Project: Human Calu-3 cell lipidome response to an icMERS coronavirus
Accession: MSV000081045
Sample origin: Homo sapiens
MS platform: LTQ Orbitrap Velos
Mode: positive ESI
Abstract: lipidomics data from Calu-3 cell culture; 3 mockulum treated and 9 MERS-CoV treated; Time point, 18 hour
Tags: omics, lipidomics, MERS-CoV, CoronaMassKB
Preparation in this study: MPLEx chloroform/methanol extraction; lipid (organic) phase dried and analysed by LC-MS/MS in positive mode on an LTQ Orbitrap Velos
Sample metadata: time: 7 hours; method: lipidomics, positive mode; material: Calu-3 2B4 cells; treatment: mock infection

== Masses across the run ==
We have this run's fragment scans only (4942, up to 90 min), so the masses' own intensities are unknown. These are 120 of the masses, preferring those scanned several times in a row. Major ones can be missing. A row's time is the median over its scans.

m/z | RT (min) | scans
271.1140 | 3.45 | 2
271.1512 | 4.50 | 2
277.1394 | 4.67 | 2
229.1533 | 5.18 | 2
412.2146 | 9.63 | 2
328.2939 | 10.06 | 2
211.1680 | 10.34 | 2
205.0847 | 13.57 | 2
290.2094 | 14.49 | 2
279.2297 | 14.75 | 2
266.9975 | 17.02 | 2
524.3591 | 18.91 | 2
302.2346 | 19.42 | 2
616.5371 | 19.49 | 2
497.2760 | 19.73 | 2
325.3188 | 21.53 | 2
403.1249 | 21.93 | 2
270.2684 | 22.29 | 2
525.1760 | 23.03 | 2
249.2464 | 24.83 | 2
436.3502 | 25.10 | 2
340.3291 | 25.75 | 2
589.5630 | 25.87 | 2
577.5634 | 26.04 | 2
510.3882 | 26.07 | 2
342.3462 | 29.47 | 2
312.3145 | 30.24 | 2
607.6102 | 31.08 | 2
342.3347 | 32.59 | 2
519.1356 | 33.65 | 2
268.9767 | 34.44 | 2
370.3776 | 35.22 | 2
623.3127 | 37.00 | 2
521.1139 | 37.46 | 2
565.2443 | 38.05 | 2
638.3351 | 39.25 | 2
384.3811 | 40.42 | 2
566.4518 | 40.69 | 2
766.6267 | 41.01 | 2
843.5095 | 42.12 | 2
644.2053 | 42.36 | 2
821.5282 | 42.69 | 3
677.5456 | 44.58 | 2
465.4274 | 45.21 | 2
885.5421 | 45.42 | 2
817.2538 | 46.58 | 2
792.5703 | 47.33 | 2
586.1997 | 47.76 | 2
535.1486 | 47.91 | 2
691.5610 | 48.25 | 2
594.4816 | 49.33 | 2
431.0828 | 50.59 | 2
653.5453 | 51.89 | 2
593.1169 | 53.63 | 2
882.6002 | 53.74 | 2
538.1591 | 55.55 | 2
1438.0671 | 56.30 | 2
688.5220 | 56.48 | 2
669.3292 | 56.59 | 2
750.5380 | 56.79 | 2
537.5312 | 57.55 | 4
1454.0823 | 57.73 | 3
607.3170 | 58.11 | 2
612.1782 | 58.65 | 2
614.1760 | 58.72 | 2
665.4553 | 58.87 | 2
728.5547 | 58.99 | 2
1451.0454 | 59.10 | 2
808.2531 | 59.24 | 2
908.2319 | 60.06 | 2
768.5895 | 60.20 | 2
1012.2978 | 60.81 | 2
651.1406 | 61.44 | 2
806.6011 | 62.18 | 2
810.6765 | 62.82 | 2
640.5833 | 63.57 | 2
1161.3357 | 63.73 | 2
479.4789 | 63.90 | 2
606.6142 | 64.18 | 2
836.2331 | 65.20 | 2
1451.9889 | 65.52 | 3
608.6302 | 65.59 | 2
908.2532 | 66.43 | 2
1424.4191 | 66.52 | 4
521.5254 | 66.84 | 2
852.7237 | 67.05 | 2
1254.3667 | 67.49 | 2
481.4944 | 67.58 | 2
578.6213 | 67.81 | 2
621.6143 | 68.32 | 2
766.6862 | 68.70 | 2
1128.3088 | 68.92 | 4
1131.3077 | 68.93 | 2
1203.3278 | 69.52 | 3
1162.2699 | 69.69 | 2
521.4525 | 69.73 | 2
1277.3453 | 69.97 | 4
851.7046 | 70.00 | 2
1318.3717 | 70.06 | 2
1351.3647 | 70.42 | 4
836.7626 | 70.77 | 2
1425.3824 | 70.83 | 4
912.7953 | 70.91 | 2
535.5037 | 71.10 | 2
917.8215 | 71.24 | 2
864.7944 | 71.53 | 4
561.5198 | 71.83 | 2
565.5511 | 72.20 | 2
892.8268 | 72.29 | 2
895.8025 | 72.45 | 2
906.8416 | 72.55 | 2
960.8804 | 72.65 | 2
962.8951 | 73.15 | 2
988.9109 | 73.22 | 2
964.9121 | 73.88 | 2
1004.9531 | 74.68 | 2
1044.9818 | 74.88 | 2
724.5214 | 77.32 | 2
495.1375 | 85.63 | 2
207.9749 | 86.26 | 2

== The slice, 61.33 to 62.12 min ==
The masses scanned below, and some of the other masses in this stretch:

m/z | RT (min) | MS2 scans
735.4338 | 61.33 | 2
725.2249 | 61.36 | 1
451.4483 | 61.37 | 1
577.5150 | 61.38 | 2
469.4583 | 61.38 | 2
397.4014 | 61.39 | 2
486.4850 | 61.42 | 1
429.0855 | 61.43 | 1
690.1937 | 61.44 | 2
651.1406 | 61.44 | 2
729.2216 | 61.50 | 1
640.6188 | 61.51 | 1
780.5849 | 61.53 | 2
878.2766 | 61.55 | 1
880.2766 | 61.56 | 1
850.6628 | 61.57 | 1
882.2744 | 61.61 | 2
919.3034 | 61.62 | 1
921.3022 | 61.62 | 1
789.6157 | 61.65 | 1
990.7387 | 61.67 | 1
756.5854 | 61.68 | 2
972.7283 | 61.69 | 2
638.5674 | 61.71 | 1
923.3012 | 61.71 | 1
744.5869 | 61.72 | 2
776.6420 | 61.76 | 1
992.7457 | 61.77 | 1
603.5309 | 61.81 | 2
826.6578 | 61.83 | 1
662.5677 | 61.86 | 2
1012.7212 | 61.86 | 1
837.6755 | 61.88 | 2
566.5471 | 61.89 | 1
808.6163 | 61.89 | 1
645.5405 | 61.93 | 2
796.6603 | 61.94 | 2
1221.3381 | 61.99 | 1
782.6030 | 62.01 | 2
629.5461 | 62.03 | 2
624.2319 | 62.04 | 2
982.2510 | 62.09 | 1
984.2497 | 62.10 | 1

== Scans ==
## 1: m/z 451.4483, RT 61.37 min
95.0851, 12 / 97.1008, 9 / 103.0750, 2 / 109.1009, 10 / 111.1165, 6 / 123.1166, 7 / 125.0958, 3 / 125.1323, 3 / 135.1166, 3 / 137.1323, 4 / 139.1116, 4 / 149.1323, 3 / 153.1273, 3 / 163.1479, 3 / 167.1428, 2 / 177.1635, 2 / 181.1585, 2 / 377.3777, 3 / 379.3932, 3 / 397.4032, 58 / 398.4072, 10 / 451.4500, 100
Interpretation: Ranked ion formulas (unconfirmed): C30H59O2+, score 0.89. Assuming C30H59O2+: assigned ions: 397.4032 C26H53O2+, 379.3932 C26H51O+, 377.3777 C26H49O+, 181.1585 C12H21O+, 167.1428 C11H19O+, 163.1479 C12H19+, 153.1273 C10H17O+, 149.1323 C11H17+, 139.1116 C9H15O+, 137.1323 C10H17+, 135.1166 C10H15+, 125.1323 C9H17+, 125.0958 C8H13O+, 123.1166 C9H15+, 111.1165 C8H15+, 109.1009 C8H13+, 103.0750 C5H11O2+, 97.1008 C7H13+, 95.0851 C7H11+. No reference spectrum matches.

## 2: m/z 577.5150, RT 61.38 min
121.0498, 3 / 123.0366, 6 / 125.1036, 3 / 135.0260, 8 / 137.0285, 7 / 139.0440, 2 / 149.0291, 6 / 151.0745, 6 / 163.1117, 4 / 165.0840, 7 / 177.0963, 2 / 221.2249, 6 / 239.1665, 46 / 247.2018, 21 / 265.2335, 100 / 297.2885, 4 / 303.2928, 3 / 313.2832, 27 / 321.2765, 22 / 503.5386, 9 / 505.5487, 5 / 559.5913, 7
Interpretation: Tentative composition C37H69O4+. This scan alone may not settle the call.

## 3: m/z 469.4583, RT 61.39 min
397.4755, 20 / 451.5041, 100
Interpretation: Tentative composition C30H61O3+. This scan alone may not settle the call. Much of the strong signal is not assigned to this ion.

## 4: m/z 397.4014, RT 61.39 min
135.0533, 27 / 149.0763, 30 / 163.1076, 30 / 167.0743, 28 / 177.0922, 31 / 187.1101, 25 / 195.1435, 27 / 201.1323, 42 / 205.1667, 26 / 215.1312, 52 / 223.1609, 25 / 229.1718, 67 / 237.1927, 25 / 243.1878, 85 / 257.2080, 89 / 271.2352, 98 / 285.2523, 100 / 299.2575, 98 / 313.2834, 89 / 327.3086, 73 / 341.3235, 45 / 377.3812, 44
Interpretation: Tentative composition C26H53O2+. Much of the strong signal is not assigned to this ion.

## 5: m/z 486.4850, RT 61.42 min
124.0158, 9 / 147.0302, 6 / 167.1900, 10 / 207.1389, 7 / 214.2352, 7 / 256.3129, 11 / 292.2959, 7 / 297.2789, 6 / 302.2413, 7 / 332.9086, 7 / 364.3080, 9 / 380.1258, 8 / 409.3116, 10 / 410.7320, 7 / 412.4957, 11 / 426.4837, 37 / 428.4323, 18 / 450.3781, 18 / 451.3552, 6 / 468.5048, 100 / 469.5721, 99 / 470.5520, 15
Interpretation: Tentative composition C30H64NO3+. This scan alone may not settle the call.

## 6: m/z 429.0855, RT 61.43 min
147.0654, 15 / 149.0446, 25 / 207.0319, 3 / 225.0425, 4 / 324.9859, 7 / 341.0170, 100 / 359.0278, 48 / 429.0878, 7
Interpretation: Likely siloxane background ion. Confidence 0.95.

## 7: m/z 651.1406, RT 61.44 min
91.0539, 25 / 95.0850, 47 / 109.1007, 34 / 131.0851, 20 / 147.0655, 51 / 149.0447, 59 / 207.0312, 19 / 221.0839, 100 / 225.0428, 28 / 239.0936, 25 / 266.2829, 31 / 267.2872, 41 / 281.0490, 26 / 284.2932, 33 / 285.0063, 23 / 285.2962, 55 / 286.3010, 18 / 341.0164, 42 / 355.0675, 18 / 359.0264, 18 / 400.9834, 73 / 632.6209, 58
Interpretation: By mass alone: 131.0851 C10H11+, 109.1007 C8H13+, 95.0850 C7H11+, 91.0539 C7H7+. No confident formula. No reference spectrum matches.

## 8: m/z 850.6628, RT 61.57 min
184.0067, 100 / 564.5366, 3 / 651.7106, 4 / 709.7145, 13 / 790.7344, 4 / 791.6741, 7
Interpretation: The ion is C50H93NO7P+. This scan alone may not settle the call. Confidence 0.92.

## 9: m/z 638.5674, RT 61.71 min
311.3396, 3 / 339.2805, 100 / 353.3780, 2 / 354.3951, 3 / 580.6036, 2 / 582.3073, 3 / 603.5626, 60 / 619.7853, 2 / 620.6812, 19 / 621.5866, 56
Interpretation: The ion is C39H76NO5+. This scan alone may not settle the call. Much of the strong signal is not assigned to this ion.

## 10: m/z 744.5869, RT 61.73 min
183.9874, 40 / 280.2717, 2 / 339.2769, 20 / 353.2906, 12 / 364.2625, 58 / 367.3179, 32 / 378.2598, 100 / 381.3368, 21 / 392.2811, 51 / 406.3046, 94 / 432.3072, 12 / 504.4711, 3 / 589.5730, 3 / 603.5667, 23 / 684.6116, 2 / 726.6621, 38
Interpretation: Tentative composition C42H83NO7P+.

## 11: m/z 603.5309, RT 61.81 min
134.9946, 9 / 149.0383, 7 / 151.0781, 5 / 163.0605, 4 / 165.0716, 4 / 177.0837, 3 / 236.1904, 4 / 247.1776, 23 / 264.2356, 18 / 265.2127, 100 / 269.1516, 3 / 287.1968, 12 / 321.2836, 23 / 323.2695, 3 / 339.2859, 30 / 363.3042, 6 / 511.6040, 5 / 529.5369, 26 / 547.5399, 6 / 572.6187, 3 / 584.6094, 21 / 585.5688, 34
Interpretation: Tentative composition C39H71O4+.

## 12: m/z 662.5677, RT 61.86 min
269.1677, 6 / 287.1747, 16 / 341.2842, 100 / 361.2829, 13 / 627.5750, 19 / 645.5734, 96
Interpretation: Tentative composition C41H76NO5+. This scan alone may not settle the call.

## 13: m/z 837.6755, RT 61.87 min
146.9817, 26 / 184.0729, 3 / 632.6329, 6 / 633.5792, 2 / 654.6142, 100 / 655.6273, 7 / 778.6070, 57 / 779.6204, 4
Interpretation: Probably SM 42:1;O2, C47H95N2O6P, as [M+Na]+. Confidence 0.82.
Assigned peaks: 778.6070 C44H86NNaO6P+ loss of C3H9N | 632.6329 C42H82NO2+ | 146.9817 C2H5NaO4P+

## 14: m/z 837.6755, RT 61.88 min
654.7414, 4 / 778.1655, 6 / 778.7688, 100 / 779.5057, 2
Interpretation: The ion is C47H95N2NaO6P+. This scan alone may not settle the call. Much of the strong signal is not assigned to this ion.

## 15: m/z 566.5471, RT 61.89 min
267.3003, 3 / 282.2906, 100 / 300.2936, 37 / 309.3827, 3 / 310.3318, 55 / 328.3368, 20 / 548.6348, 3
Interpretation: Tentative composition C36H72NO3+.

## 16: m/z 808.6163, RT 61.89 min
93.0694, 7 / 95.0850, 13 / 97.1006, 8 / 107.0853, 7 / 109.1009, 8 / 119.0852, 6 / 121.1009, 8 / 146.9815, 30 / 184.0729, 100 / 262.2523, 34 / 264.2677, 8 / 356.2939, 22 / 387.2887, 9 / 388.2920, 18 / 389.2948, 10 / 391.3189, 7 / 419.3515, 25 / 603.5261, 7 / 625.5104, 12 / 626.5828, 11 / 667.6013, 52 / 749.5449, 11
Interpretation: Tentative composition C47H87NO7P+. Confidence 0.84. Likely class: Glycerophospholipids.
Assigned peaks: 749.5449 C44H78O7P+ loss of C3H9N | 667.6013 C45H79O3+ | 419.3515 C27H47O3+ | 391.3189 C25H43O3+ | 387.2887 C25H39O3+ | 356.2939 C24H38NO+ | 264.2677 C18H34N+ | 262.2523 C18H32N+ | 184.0729 C5H15NO4P+ | 121.1009 C9H13+ | 119.0852 C9H11+ | 109.1009 C8H13+ | 107.0853 C8H11+ | 97.1006 C7H13+ | 95.0850 C7H11+ | 93.0694 C7H9+

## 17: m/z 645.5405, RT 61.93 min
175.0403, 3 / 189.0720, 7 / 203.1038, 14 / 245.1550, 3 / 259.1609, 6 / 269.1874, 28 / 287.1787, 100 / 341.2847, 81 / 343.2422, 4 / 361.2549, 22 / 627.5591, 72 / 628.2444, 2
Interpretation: Tentative composition C41H73O5+. This scan alone may not settle the call.

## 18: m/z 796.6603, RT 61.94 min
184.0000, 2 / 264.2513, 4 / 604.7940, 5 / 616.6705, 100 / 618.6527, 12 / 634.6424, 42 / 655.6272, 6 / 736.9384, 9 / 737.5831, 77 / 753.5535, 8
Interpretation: The ion is C47H90NO8+. This scan alone may not settle the call.

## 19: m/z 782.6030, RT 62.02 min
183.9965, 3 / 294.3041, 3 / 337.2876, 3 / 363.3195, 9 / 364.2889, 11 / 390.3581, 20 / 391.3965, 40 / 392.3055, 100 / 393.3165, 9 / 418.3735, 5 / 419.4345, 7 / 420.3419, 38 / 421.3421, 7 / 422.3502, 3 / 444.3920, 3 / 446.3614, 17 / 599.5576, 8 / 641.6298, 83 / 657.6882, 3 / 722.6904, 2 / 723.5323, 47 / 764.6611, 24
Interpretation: Tentative composition C45H85NO7P+. This scan alone may not settle the call. Confidence 0.80.
Assigned peaks: 723.5323 C42H76O7P+ loss of C3H9N | 446.3614 C28H48NO3+ | 421.3421 C23H50O4P+ | 390.3581 C22H48NO4+

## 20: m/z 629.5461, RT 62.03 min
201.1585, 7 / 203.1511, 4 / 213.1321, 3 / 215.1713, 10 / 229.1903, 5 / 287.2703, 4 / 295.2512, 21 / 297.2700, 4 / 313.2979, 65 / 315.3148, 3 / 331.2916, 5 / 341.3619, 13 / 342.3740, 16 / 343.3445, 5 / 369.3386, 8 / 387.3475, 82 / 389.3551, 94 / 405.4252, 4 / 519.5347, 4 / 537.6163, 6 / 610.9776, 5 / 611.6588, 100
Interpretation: The ion is C41H73O4+. This scan alone may not settle the call. Much of the strong signal is not assigned to this ion.

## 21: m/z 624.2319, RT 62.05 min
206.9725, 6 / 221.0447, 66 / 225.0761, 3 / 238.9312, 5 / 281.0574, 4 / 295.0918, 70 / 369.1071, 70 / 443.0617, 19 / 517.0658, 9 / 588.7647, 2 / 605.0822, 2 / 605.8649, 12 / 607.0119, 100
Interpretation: Likely siloxane background ion. This scan alone may not settle the call. Confidence 0.93.

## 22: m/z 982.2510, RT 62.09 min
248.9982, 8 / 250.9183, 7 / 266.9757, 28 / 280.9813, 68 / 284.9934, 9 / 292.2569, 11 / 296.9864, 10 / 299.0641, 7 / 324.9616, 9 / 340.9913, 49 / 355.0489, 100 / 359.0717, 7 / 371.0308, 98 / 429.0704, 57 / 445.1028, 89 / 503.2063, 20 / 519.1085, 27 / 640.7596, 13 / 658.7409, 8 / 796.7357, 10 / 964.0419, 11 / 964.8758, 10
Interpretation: Likely siloxane background ion. This scan alone may not settle the call. Confidence 0.93.

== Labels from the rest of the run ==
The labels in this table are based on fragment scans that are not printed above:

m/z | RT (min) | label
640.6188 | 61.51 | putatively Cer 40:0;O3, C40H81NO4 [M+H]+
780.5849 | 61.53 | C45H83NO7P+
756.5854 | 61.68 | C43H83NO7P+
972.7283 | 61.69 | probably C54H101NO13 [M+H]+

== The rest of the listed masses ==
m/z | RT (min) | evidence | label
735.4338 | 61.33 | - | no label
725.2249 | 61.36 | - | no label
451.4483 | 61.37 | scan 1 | no label
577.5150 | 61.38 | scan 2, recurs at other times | tentatively C37H69O4+ (perhaps background, or a peak's tail)
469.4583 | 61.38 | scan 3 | tentatively C30H61O3+ (the spectrum may be mixed)
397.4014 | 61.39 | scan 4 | tentatively C26H53O2+ (the spectrum may be mixed)
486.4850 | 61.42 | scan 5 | tentatively C30H64NO3+
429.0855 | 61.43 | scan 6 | probably a siloxane background ion
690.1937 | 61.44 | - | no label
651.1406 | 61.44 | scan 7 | no label
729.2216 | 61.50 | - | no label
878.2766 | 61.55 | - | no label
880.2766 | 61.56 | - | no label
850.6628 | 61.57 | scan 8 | probably C50H93NO7P+
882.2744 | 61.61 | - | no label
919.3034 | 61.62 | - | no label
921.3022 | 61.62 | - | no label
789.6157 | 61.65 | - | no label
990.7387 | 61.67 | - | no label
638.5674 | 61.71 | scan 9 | probably C39H76NO5+ (the spectrum may be mixed)
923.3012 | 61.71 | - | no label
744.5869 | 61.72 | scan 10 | tentatively C42H83NO7P+
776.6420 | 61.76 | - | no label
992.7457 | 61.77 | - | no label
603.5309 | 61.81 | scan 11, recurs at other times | tentatively C39H71O4+ (perhaps background, or a peak's tail)
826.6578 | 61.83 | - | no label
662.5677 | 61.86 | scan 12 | tentatively C41H76NO5+
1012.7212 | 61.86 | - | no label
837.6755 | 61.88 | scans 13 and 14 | likely SM 42:1;O2, C47H95N2O6P [M+Na]+
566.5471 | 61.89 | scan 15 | tentatively C36H72NO3+
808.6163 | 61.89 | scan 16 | tentatively C47H87NO7P+
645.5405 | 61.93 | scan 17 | tentatively C41H73O5+
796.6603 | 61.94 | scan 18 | probably C47H90NO8+
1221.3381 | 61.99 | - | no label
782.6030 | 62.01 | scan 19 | tentatively C45H85NO7P+
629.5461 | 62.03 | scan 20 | probably C41H73O4+ (the spectrum may be mixed)
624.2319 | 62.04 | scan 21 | probably a siloxane background ion
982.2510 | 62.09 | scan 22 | probably a siloxane background ion
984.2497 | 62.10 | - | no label